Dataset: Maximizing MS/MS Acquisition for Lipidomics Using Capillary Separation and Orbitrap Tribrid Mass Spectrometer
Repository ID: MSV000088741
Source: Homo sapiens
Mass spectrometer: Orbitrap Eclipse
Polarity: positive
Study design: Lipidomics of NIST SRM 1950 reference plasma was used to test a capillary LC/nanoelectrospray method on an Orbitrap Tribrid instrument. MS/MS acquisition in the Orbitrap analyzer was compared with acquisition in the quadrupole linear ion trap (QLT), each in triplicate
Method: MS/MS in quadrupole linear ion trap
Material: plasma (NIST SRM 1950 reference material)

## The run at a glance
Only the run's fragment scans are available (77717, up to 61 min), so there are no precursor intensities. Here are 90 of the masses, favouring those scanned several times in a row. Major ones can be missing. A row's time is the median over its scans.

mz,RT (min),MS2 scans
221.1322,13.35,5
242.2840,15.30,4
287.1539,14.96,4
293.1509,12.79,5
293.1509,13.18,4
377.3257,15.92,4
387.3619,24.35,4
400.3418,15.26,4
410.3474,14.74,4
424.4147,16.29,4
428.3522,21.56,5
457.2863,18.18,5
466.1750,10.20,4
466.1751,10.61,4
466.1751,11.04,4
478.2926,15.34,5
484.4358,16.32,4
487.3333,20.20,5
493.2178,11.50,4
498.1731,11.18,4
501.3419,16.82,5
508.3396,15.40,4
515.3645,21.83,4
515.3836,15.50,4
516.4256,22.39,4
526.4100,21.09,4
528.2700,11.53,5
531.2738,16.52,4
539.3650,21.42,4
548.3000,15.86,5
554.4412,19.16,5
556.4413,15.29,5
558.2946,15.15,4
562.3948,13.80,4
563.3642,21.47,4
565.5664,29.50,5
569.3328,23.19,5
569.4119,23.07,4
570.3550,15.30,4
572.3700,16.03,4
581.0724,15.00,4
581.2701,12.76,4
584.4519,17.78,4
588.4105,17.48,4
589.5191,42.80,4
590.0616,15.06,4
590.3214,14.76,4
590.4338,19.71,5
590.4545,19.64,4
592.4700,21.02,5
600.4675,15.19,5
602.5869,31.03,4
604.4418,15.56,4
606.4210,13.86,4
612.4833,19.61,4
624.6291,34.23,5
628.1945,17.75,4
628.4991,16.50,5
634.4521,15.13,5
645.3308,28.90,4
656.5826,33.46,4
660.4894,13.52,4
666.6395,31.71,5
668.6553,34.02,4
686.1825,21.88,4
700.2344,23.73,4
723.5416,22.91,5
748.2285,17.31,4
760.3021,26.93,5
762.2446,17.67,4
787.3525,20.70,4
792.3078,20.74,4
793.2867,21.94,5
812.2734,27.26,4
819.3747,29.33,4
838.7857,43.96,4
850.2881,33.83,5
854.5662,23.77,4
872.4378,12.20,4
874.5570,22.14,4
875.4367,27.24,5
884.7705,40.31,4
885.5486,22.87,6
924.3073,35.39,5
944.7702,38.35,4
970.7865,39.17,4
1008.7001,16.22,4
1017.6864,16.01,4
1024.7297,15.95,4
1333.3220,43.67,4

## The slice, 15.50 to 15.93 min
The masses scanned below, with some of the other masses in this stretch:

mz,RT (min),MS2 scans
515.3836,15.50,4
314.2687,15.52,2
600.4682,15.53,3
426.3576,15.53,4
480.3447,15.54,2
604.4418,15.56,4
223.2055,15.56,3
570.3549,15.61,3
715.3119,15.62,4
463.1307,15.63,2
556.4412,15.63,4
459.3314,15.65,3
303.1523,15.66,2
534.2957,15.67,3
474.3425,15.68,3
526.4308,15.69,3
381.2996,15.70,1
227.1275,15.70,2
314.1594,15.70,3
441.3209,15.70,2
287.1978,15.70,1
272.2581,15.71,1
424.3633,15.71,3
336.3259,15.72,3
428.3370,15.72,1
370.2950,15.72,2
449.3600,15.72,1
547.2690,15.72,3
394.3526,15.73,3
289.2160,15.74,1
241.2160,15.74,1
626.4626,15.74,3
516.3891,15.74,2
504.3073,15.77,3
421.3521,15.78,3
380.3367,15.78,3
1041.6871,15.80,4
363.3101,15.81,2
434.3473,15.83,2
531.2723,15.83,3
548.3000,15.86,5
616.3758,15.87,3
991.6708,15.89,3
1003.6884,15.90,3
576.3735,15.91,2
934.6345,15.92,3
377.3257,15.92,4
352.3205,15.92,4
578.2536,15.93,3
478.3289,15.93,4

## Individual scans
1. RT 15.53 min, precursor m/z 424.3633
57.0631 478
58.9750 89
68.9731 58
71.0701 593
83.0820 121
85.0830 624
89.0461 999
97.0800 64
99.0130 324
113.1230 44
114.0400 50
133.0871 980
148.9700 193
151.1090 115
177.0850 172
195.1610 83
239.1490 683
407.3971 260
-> Tentative composition C22H50NO6+.

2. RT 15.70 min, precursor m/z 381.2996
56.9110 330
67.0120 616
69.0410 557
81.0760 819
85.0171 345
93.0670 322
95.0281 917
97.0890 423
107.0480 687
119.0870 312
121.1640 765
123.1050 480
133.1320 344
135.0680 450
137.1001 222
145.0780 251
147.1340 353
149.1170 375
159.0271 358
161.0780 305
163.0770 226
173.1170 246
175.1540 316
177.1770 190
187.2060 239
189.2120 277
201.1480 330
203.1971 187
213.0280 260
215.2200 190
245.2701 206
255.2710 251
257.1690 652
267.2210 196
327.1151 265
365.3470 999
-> Tentative composition C23H41O4+. May be an in-source fragment. Some main peaks are unassigned, so the spectrum may be mixed.

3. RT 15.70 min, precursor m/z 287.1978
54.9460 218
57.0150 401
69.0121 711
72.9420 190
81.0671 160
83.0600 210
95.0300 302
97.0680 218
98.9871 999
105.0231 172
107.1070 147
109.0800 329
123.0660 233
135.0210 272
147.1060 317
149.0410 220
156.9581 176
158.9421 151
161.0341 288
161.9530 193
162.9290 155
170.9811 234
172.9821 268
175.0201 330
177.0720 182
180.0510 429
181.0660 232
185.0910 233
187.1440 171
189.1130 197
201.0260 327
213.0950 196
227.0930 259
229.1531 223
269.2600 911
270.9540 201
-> Unassigned.

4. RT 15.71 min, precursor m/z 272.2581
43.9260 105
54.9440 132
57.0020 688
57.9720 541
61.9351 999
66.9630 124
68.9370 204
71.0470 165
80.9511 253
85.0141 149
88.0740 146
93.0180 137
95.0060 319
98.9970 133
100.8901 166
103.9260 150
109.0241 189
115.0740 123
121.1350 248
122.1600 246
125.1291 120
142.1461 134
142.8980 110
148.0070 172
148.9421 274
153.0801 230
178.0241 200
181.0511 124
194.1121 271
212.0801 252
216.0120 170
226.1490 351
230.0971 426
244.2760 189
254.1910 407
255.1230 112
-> Tentative composition C16H34NO2+. Some main peaks are unassigned, so the spectrum may be mixed.

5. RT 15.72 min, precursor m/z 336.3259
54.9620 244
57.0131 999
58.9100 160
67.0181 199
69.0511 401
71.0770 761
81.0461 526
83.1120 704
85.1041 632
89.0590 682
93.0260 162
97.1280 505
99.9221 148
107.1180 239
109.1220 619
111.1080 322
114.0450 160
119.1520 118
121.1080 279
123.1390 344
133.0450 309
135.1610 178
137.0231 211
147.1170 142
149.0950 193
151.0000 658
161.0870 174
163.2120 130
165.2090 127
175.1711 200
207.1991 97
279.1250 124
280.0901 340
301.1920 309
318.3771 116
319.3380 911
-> Tentative composition C22H42NO+. This scan alone may not settle the call. Some main peaks are unassigned, so the spectrum may be mixed.

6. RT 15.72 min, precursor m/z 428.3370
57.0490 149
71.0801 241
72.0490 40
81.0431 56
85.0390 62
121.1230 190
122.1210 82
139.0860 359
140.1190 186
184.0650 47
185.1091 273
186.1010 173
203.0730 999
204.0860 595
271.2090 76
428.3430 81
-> Unknown.

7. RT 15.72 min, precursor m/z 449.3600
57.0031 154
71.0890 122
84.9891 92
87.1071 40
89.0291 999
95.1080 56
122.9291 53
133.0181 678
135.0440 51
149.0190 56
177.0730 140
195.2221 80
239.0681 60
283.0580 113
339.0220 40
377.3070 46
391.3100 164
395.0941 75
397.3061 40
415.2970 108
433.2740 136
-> The ion is C26H50NaO4+. This ion alone may not settle the call. Some main peaks are unassigned, so the spectrum may be mixed.

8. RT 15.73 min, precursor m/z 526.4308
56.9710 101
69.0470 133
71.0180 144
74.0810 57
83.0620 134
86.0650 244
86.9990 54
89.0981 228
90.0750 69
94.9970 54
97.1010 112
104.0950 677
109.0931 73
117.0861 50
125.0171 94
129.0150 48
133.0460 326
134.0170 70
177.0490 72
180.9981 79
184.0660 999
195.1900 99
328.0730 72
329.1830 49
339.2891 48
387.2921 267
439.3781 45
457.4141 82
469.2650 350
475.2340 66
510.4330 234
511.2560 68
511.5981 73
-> The ion is C27H60NO8+. This scan alone may not settle the call. Some main peaks are unassigned, so the spectrum may be mixed.

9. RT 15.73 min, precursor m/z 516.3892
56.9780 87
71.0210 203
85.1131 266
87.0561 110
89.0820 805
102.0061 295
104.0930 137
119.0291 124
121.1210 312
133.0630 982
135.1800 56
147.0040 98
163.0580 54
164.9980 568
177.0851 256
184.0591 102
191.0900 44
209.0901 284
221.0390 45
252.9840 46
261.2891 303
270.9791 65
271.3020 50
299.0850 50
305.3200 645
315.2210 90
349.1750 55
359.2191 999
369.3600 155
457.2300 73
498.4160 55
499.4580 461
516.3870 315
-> The ion is C28H54NO7+. This scan alone may not settle the call. Some main peaks are unassigned, so the spectrum may be mixed.

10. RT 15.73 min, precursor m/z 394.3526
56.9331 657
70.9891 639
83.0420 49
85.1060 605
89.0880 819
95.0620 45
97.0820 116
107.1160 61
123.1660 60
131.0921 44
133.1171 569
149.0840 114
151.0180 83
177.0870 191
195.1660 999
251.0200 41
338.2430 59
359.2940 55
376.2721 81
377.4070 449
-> The ion is C21H48NO5+. This scan alone may not settle the call. Some main peaks are unassigned, so the spectrum may be mixed.

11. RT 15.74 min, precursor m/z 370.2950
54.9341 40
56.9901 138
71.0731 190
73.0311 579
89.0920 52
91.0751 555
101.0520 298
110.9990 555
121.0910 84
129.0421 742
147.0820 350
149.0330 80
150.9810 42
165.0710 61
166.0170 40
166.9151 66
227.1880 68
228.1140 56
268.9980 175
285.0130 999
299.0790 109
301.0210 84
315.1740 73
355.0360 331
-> Tentative composition C21H40NO4+. Some main peaks are unassigned, so the spectrum may be mixed.

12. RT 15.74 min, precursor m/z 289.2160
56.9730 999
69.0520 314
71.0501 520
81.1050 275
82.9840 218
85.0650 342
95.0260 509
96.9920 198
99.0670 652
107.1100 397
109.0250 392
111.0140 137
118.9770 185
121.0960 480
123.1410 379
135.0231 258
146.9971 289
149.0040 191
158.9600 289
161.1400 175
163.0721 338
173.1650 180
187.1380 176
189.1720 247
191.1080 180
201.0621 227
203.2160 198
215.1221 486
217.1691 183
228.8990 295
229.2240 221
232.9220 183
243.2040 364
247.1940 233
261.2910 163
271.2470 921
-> Losses from the precursor: C3H2O3 to 203.2160.

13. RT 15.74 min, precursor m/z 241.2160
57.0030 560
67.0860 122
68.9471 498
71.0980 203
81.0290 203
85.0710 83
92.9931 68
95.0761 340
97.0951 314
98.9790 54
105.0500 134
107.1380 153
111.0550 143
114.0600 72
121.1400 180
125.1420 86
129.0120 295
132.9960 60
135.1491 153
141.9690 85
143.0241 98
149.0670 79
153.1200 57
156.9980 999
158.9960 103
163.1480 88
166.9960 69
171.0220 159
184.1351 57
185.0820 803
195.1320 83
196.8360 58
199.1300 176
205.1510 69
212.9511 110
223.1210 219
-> Tentative composition C15H29O2+. This ion alone may not settle the call. Some main peaks are unassigned, so the spectrum may be mixed.

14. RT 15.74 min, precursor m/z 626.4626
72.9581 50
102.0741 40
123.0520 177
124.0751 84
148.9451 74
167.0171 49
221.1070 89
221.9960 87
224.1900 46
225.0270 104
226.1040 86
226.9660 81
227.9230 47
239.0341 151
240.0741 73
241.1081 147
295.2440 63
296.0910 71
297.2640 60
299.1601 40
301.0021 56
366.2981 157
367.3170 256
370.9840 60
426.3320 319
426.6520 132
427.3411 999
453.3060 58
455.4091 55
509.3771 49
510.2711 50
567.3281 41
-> Peaks explained: 455.4091 C28H55O4+, 427.3411 C25H47O5+, 366.2981 C22H40NO3+, 124.0751 C7H10NO+. Tentative composition C35H64NO8+.

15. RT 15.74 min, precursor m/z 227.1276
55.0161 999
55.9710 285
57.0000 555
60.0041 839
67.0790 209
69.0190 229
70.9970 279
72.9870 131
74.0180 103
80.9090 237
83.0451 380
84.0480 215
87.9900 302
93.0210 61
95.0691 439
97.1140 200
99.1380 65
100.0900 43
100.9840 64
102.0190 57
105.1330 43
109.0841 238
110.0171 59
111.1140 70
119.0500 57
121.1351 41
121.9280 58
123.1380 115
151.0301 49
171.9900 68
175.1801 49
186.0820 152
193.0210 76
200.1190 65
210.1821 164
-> The ion is C12H19O4+. This scan alone may not settle the call. Some main peaks are unassigned, so the spectrum may be mixed.

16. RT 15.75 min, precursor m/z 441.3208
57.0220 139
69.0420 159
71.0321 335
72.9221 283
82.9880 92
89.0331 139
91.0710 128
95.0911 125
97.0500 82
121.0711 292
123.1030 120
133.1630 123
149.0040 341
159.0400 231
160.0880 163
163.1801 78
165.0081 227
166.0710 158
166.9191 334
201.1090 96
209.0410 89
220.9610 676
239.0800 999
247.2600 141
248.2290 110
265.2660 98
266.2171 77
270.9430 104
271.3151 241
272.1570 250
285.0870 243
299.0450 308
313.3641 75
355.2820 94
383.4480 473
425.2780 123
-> The ion is C25H45O6+. This scan alone may not settle the call. Some main peaks are unassigned, so the spectrum may be mixed.

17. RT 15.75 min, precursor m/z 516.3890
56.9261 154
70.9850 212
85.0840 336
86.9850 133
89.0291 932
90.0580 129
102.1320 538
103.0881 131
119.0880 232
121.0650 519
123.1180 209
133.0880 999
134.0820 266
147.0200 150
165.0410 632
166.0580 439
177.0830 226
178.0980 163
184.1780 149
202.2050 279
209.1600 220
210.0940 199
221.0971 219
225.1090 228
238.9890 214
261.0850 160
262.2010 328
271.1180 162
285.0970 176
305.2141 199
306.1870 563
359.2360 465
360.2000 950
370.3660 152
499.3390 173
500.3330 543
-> Assigned ions: 360.2000 C17H30NO7+, 262.2010 C13H28NO4+, 121.0650 C8H9O+. Tentative composition C28H54NO7+. Some main peaks are unassigned, so the spectrum may be mixed.

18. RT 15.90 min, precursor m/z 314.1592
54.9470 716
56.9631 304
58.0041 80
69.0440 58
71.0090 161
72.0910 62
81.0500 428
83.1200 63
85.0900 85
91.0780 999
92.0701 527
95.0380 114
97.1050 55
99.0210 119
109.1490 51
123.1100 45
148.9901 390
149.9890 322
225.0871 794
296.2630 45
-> Unknown.

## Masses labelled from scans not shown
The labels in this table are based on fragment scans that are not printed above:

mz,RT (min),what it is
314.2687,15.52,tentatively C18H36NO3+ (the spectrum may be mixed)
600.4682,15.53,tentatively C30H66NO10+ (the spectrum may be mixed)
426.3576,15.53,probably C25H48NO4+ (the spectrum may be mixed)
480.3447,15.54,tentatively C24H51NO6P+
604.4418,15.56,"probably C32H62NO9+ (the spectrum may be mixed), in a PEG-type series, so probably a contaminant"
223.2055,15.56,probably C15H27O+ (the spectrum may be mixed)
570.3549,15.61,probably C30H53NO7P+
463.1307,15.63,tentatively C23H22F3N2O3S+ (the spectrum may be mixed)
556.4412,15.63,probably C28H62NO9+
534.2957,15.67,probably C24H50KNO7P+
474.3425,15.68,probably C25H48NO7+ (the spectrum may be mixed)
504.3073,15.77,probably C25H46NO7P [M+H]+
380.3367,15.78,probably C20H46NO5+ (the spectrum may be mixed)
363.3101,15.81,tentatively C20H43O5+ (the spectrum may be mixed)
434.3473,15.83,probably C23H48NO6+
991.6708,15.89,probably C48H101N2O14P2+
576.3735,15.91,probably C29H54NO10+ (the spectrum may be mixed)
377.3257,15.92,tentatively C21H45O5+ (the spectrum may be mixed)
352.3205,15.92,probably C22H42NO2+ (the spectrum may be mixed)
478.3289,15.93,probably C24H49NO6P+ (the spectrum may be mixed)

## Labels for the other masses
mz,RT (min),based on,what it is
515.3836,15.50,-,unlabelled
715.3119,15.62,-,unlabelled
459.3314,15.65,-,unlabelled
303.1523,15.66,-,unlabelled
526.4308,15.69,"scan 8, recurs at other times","probably C27H60NO8+ (the spectrum may be mixed) (perhaps background, or a peak's tail)"
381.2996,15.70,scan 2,tentatively C23H41O4+ (the spectrum may be mixed)
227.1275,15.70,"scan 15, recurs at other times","probably C12H19O4+ (the spectrum may be mixed) (perhaps background, or a peak's tail)"
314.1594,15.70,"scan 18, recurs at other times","unlabelled (perhaps background, or a peak's tail)"
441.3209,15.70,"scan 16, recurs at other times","probably C25H45O6+ (the spectrum may be mixed) (perhaps background, or a peak's tail)"
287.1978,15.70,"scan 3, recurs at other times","unlabelled (perhaps background, or a peak's tail)"
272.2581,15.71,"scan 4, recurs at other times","tentatively C16H34NO2+ (the spectrum may be mixed) (perhaps background, or a peak's tail)"
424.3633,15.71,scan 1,tentatively C22H50NO6+
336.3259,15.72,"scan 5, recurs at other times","tentatively C22H42NO+ (the spectrum may be mixed) (perhaps background, or a peak's tail)"
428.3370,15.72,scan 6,unlabelled
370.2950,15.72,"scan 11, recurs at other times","tentatively C21H40NO4+ (the spectrum may be mixed) (perhaps background, or a peak's tail)"
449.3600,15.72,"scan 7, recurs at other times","probably C26H50NaO4+ (the spectrum may be mixed) (perhaps background, or a peak's tail)"
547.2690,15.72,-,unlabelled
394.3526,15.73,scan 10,probably C21H48NO5+ (the spectrum may be mixed)
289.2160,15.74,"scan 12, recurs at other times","unlabelled (perhaps background, or a peak's tail)"
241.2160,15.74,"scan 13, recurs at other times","tentatively C15H29O2+ (the spectrum may be mixed) (perhaps background, or a peak's tail)"
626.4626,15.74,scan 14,tentatively C35H64NO8+
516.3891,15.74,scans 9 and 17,"probably C28H54NO7+ (the spectrum may be mixed), in a PEG-type series, so probably a contaminant"
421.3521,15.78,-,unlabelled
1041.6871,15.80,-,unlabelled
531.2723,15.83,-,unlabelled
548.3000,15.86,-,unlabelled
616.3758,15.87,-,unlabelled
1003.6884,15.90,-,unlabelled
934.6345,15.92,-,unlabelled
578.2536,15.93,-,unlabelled